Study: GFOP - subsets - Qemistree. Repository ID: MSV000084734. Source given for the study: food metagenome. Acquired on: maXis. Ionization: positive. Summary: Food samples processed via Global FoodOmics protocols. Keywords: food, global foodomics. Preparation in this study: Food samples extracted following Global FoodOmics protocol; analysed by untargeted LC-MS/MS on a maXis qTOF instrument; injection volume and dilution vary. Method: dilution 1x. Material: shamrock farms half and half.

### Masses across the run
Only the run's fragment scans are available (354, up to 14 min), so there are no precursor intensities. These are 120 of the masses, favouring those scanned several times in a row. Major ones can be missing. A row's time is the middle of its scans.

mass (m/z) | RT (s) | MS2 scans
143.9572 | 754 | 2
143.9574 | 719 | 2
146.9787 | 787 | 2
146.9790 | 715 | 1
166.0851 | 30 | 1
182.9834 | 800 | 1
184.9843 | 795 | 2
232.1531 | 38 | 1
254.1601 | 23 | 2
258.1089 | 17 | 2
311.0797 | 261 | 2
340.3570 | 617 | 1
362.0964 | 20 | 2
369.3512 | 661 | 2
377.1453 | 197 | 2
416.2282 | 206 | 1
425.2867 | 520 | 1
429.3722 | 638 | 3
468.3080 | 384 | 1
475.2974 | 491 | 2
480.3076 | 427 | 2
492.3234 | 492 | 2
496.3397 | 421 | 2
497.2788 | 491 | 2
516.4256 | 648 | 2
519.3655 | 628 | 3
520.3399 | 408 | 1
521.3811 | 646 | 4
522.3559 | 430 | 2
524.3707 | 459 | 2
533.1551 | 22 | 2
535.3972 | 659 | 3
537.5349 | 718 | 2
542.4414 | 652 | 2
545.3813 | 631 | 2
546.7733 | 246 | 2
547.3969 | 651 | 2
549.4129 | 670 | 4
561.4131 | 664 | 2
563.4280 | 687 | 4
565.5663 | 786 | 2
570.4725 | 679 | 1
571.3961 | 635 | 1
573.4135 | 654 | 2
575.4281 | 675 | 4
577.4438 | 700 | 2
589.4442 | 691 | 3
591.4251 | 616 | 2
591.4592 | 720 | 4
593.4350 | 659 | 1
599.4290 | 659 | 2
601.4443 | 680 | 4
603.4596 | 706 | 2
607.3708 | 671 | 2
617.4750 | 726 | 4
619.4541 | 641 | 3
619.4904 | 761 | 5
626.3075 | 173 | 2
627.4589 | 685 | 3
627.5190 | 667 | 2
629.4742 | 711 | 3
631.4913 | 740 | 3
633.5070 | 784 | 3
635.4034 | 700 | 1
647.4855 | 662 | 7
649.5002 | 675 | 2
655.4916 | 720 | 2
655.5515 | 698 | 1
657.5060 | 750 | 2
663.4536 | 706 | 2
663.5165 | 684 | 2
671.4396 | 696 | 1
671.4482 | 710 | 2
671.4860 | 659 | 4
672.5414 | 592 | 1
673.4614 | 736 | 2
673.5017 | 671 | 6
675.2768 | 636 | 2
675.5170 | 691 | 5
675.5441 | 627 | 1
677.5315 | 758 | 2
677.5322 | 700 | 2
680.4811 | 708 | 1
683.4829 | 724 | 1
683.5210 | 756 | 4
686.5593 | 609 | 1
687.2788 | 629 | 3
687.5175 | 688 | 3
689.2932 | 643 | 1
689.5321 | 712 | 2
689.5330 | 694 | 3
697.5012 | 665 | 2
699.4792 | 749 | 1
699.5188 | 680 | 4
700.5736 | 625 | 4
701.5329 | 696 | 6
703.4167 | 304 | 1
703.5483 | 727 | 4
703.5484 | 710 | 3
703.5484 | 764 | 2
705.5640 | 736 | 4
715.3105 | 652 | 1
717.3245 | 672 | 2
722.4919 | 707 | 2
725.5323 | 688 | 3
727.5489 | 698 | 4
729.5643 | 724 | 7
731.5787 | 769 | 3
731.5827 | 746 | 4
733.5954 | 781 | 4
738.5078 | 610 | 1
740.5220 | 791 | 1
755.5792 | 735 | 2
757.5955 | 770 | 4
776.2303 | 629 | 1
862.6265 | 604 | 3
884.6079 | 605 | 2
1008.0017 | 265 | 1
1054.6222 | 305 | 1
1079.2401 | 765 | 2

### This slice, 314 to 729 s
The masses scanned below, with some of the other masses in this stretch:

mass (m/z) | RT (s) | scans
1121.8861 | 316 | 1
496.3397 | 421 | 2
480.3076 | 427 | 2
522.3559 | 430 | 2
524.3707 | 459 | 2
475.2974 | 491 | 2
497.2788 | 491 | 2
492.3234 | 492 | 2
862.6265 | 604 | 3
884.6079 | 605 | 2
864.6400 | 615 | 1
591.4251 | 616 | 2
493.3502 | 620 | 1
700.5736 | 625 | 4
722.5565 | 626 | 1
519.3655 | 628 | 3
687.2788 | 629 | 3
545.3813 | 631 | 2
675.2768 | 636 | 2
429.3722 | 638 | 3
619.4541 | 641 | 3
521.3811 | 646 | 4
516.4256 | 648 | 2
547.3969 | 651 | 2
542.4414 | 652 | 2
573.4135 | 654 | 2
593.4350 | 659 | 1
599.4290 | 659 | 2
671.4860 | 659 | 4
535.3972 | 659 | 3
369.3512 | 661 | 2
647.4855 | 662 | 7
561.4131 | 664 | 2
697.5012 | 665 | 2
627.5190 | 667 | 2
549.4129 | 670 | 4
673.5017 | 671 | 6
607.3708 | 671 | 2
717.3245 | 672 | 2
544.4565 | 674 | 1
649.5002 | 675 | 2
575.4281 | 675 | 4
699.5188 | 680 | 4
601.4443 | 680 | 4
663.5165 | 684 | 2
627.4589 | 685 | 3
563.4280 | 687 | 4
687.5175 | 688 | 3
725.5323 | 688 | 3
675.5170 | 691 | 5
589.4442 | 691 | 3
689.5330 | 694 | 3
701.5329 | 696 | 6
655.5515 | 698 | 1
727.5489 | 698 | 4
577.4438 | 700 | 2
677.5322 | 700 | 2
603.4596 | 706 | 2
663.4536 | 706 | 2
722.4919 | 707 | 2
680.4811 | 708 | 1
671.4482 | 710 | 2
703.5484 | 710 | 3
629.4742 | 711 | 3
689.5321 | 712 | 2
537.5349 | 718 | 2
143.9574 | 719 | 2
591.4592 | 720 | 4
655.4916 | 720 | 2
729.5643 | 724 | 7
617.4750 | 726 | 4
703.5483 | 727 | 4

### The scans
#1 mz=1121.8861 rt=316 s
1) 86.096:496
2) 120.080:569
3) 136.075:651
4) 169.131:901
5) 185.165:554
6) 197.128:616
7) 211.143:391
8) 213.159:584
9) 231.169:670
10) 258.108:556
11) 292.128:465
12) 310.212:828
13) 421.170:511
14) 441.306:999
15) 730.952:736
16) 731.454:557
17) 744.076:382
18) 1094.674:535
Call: Fragments with one fitting formula: 136.075 C8H10NO+, 120.080 C8H10N+, 86.096 C5H12N+. Possible markers: 136.075 (tyrosine immonium), 120.080 (phenylalanine immonium), 86.096 (leucine or isoleucine immonium).

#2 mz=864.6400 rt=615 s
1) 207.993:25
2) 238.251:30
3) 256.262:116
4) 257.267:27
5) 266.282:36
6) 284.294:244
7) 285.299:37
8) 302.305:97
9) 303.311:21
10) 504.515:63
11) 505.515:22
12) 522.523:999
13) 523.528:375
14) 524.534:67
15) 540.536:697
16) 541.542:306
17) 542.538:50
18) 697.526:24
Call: Tentatively the lipid Hex2Cer 34:0;O2 (C46H89NO13, [M+H]+). Confidence 0.63.
Peak formulas, by exact mass:
256.262 = C16H34NO+
284.294 = C18H38NO+
522.523 = C34H68NO2+
524.534 = C34H70NO2+

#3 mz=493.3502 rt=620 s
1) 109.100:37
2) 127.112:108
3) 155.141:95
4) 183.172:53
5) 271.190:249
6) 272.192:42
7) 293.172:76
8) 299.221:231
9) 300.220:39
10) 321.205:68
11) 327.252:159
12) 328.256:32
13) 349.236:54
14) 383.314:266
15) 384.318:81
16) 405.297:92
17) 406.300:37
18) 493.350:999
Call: Fragments with one fitting formula: 109.100 C8H13+.

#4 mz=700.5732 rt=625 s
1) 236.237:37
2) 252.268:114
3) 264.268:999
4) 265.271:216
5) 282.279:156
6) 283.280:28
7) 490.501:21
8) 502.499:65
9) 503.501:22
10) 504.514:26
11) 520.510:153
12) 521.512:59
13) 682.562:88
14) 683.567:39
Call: hexosylceramide; HexCer 18:1;O2/16:0; C40H77NO8; [M+H]+. Double-bond positions are not determined.
Peak formulas, by exact mass:
252.268 = C17H34N+
264.268 = C18H34N+
282.279 = C18H36NO+

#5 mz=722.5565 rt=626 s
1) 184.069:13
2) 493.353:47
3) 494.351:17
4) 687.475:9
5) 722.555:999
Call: Comes out with scan 4, and the two masses fit one molecule, C40H77NO8, as [M+H]+ there and [M+Na]+ here. From this scan alone: Best ion formula, uncertain: C42H76NO8+. This scan alone may not settle the call.

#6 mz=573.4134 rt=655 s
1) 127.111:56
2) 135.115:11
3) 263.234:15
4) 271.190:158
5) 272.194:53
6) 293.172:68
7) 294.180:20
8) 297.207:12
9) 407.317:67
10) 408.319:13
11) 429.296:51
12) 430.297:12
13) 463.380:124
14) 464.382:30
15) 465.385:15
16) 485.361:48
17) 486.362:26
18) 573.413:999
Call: Fragments with one fitting formula: 135.115 C10H15+, 127.111 C8H15O+.

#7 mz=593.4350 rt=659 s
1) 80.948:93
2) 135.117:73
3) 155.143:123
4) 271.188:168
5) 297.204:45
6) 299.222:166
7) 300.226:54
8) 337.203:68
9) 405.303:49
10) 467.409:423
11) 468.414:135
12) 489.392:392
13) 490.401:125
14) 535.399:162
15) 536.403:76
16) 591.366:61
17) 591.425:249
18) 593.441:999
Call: Fragments with one fitting formula: 155.143 C10H19O+.

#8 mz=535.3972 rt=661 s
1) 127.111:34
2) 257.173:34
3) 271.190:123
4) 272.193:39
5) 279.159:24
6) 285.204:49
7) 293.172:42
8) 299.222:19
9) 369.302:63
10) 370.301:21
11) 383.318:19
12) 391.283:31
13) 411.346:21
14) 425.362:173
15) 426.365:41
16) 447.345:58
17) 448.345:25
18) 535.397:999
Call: Fragments with one fitting formula: 127.111 C8H15O+.

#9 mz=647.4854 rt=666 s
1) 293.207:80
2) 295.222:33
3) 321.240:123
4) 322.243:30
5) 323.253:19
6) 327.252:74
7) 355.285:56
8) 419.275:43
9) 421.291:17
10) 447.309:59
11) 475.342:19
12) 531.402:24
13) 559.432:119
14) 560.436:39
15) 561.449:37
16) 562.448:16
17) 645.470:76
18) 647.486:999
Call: Not annotated.

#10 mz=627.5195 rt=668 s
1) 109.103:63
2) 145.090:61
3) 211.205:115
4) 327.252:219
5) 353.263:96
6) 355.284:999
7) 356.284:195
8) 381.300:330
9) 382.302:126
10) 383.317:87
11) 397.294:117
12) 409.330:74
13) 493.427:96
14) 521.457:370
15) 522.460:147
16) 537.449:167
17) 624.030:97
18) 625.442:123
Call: Best ion formula, uncertain: C37H71O7+. This scan alone may not settle the call.

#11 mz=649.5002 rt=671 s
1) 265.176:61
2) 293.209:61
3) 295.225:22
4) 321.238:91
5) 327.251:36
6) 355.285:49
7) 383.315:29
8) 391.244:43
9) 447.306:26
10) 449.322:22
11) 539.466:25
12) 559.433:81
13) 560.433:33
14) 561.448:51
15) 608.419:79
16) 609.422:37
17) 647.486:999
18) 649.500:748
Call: Best ion formula, uncertain: C37H70NaO7+. This ion alone may not settle the call.

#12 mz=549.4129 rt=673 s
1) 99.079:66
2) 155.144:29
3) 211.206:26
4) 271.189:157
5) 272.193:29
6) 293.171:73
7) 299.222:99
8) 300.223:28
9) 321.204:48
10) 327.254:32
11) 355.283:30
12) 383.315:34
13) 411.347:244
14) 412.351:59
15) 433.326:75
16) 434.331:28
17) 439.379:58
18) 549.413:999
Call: Unknown.

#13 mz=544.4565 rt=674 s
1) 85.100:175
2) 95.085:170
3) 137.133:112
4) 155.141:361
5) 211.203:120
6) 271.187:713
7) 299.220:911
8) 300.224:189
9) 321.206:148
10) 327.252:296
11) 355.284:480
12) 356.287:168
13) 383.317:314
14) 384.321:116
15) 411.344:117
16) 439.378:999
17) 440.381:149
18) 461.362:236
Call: Best ion formula, uncertain: C31H62NO6+. This ion alone may not settle the call.

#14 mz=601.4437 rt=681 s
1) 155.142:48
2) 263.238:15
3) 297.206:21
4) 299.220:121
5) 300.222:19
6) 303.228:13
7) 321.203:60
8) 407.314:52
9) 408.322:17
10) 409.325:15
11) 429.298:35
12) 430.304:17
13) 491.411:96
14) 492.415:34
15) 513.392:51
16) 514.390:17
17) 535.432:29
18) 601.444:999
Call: Fragments with one fitting formula: 155.142 C10H19O+.

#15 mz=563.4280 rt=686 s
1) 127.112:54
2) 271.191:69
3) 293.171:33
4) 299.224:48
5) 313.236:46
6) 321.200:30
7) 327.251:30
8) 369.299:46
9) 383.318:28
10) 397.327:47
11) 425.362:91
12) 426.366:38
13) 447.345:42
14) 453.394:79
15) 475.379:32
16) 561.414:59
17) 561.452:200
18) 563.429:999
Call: No confident match or formula.

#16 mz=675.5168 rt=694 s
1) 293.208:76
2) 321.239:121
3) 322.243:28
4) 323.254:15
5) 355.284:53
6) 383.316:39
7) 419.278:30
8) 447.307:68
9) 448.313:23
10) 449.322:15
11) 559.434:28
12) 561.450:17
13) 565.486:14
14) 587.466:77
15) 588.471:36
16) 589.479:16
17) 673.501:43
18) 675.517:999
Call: No confident match or formula.

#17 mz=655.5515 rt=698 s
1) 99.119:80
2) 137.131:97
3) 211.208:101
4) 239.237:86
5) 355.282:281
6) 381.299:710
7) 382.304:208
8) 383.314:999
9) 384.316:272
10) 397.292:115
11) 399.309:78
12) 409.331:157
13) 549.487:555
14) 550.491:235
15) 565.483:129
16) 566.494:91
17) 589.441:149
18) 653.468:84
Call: Fragments with one fitting formula: 137.131 C10H17+.

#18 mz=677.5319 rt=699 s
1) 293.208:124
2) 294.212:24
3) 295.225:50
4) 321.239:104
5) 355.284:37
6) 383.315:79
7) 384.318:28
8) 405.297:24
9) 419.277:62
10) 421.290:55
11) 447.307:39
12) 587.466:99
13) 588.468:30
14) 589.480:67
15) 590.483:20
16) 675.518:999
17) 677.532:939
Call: Candidate ion formulas, none certain: C41H73O7+ 0.17.

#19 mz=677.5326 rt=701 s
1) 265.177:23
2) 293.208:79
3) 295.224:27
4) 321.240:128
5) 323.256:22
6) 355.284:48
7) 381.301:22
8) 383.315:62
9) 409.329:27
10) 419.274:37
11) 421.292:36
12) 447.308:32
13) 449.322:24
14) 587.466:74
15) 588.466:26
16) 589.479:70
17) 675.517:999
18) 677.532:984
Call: Best ion formula, uncertain: C39H74NaO7+.

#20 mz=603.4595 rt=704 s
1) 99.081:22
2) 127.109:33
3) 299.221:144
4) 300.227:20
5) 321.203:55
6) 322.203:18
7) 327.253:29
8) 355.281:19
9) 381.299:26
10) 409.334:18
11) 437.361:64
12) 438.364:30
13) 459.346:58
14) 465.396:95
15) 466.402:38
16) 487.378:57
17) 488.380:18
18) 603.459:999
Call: The ion is C35H64NaO6+. This scan alone may not settle the call.

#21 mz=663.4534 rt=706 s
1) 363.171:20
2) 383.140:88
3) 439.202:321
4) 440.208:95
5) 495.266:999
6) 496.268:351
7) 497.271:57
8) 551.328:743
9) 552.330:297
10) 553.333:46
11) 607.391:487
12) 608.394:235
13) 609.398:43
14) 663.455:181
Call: The ion is C42H64O4P+.

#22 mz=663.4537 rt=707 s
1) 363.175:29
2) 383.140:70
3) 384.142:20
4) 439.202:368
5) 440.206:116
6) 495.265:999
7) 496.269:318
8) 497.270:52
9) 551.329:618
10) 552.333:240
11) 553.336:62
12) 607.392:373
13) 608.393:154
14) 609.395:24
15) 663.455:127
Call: The ion is C42H64O4P+.

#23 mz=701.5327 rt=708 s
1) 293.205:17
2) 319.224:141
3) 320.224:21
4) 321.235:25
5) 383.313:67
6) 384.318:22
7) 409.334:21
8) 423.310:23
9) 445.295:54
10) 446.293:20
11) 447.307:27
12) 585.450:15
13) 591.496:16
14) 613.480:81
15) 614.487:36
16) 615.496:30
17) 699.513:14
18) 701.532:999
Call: Best ion formula, uncertain: C41H74NaO7+.
Peak formulas, by exact mass:
383.313 = C23H43O4+
591.496 = C37H67O5+
613.480 = C39H65O5+
615.496 = C39H67O5+
701.532 = C41H74NaO7+ (precursor)

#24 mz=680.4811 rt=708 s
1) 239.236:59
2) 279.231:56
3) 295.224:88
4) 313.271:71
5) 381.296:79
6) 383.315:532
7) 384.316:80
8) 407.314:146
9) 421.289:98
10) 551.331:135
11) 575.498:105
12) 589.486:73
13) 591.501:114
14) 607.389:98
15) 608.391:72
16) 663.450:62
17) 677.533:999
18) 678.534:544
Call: Best ion formula, uncertain: C42H67NO4P+. This scan alone may not settle the call. Much of the strong signal is not assigned to this ion.

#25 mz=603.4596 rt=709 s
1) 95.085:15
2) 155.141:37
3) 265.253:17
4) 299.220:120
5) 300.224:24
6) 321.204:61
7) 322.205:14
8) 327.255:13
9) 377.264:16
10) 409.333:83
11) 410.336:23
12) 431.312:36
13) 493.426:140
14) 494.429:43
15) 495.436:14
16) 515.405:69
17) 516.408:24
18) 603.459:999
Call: The ion is C35H64NaO6+.

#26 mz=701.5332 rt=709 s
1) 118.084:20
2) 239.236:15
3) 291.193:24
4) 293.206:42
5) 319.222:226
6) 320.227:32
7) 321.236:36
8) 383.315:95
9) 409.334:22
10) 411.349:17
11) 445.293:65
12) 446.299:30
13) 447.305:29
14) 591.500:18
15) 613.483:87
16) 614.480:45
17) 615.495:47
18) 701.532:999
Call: Best ion formula, uncertain: C41H74NaO7+.
Peak formulas, by exact mass:
239.236 = C16H31O+
291.193 = C18H27O3+
293.206 = C16H30NaO3+
319.222 = C18H32NaO3+
321.236 = C18H34NaO3+
447.305 = C25H44NaO5+
701.532 = C41H74NaO7+ (precursor)

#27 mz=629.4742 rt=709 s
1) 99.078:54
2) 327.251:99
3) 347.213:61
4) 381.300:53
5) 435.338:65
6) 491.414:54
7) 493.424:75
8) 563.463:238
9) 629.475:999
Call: Best ion formula, uncertain: C37H66NaO6+.
Peak formulas, by exact mass:
327.251 = C19H35O4+
493.424 = C31H57O4+
629.475 = C37H66NaO6+ (precursor)

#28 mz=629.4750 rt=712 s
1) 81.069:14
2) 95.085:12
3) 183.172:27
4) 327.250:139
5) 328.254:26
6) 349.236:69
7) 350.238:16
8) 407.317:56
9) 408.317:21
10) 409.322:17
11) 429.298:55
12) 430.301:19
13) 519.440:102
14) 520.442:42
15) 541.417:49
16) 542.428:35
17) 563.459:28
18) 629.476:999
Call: Fragments with one fitting formula: 95.085 C7H11+, 81.069 C6H9+.

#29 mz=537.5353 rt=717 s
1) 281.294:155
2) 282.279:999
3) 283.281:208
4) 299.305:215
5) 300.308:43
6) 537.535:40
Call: Tentatively N-[2-(hexadecanoylamino)ethyl]hexadecanamide, CCCCCCCCCCCCCCCC(=O)NCCNC(=O)CCCCCCCCCCCCCCC or a related isomer (C34H68N2O2, [M+H]+). Confidence 0.68.
Peak formulas, by exact mass:
281.294 = C18H37N2+
282.279 = C18H36NO+
299.305 = C18H39N2O+
537.535 = C34H69N2O2+ (precursor)

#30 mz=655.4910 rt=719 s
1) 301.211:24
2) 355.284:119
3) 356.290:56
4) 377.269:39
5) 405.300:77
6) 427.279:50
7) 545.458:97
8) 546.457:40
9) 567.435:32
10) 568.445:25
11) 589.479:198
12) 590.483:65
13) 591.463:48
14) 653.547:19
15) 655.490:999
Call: Likely formula C39H68O6 ([M+Na]+, ion C39H68NaO6+).

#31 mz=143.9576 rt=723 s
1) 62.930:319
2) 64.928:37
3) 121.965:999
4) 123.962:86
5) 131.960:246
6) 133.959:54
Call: Reads as inorganic or metal-containing ion. Confidence 0.80.

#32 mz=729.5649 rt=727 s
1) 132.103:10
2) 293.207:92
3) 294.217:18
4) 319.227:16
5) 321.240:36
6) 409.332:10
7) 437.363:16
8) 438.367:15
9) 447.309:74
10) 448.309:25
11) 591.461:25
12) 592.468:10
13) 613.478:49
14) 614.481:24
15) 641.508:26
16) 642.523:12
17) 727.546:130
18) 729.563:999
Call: Best ion formula, uncertain: C43H78NaO7+. This scan alone may not settle the call. Confidence 0.85.
Peak formulas, by exact mass:
293.207 = C16H30NaO3+
294.217 = C18H30O3+•
321.240 = C20H33O3+
447.309 = C27H43O5+
591.461 = C36H63O6+
613.478 = C37H66NaO5+
729.563 = C43H78NaO7+ (precursor)

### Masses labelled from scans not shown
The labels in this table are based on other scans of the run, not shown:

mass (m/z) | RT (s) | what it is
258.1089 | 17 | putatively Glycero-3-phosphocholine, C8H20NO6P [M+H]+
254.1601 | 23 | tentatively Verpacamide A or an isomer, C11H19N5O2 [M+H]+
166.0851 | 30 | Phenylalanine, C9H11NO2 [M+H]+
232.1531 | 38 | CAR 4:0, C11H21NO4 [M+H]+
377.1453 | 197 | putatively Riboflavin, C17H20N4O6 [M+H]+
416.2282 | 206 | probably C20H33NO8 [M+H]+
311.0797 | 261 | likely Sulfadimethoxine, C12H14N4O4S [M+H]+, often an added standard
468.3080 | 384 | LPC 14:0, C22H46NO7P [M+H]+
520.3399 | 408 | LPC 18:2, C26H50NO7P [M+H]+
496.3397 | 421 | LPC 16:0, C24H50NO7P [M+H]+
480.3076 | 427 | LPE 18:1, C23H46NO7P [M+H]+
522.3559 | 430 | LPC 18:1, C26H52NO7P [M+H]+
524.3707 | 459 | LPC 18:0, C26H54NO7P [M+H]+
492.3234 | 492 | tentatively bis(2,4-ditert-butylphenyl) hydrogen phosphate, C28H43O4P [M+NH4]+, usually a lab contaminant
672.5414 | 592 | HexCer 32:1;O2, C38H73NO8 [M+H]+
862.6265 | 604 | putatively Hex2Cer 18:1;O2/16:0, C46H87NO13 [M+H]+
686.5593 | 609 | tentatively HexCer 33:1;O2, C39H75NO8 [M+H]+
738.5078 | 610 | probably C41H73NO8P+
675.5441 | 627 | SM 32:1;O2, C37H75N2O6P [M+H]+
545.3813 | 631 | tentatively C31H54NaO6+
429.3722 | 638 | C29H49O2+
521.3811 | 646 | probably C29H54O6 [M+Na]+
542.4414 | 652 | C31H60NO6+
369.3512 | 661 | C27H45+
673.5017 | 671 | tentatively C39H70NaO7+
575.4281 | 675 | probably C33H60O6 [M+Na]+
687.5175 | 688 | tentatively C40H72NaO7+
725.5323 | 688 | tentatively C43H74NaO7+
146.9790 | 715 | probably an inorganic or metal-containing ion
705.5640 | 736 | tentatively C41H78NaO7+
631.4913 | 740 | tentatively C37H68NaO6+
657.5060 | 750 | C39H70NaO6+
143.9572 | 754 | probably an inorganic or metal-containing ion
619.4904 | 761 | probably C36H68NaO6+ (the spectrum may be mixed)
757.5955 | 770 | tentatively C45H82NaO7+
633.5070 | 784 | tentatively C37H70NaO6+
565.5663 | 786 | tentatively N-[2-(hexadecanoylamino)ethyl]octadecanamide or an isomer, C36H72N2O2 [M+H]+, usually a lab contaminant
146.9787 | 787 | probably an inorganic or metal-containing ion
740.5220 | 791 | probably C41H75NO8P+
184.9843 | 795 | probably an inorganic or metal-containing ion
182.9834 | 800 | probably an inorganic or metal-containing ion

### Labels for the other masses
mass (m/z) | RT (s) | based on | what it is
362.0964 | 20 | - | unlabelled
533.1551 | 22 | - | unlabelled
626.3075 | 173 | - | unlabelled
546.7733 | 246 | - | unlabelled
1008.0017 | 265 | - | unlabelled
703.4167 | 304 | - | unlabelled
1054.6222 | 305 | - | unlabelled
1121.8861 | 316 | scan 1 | unlabelled
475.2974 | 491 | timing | probably [M+H]+ of the molecule that gives 492.3234 (C28H43O4P), usually a lab contaminant
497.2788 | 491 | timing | probably [M+Na]+ of the molecule that gives 492.3234 (C28H43O4P), usually a lab contaminant
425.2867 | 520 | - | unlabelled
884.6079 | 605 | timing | probably [M+Na]+ of the molecule that gives 862.6265 (putatively Hex2Cer 18:1;O2/16:0)
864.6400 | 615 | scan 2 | tentatively Hex2Cer 34:0;O2, C46H89NO13 [M+H]+
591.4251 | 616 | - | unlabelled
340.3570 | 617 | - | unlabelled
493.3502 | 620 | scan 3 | unlabelled
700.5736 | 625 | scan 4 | HexCer 18:1;O2/16:0, C40H77NO8 [M+H]+
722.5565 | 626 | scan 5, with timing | tentatively C42H76NO8+, though it may just be [M+Na]+ of the molecule that gives 700.5736 (HexCer 18:1;O2/16:0)
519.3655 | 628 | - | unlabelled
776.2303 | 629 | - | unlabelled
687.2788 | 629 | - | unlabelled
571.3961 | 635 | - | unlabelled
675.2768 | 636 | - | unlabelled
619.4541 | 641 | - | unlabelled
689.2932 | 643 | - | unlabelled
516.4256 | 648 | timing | probably [M+NH4]+ of the molecule that gives 521.3811 (C29H54O6)
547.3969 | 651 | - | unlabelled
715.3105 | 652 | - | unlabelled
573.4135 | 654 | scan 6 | unlabelled
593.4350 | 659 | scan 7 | unlabelled
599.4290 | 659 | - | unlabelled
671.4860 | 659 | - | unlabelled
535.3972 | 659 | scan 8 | unlabelled
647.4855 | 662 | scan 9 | unlabelled
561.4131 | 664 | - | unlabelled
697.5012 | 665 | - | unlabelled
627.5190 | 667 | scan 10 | tentatively C37H71O7+
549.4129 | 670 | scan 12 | unlabelled
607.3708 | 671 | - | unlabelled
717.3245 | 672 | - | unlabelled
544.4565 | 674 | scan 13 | tentatively C31H62NO6+
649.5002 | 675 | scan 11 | tentatively C37H70NaO7+
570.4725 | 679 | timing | probably [M+NH4]+ of the molecule that gives 575.4281 (C33H60O6)
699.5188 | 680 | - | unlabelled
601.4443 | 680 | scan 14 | unlabelled
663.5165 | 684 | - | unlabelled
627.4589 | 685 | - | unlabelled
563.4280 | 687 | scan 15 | unlabelled
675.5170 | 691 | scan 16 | unlabelled
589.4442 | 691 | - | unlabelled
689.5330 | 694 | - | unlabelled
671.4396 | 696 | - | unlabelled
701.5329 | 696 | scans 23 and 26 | tentatively C41H74NaO7+
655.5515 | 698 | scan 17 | unlabelled
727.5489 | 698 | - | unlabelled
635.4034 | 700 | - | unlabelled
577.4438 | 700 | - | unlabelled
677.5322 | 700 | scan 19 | tentatively C39H74NaO7+
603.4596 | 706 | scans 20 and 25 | probably C35H64NaO6+
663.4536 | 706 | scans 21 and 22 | probably C42H64O4P+
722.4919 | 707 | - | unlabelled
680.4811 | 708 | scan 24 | tentatively C42H67NO4P+ (the spectrum may be mixed)
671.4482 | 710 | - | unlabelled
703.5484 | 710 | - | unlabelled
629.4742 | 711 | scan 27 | tentatively C37H66NaO6+
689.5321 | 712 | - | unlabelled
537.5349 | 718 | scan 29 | tentatively N-[2-(hexadecanoylamino)ethyl]hexadecanamide or an isomer, C34H68N2O2 [M+H]+, usually a lab contaminant
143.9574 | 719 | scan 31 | probably an inorganic or metal-containing ion
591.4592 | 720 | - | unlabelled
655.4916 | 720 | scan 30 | probably C39H68O6 [M+Na]+
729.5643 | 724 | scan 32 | tentatively C43H78NaO7+
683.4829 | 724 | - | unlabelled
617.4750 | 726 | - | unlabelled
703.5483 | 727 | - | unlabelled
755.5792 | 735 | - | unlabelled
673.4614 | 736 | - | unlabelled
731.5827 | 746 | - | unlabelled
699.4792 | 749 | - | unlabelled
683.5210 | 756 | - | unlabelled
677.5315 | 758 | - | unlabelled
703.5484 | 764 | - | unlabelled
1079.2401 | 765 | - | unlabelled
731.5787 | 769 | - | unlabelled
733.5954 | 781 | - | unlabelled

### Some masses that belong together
- At 492 s, 3 masses probably come from one molecule, tentatively bis(2,4-ditert-butylphenyl) hydrogen phosphate (C28H43O4P), usually a lab contaminant: 492.3234 [M+NH4]+, 475.2974 [M+H]+ and 497.2788 [M+Na]+.
- At 604 s, 2 masses probably come from one molecule, putatively Hex2Cer 18:1;O2/16:0 (C46H87NO13): 862.6265 [M+H]+ and 884.6079 [M+Na]+.
- At 646 s, 2 masses probably come from one molecule, C29H54O6: 521.3811 [M+Na]+ and 516.4256 [M+NH4]+.
- At 675 s, 2 masses probably come from one molecule, C33H60O6: 575.4281 [M+Na]+ and 570.4725 [M+NH4]+.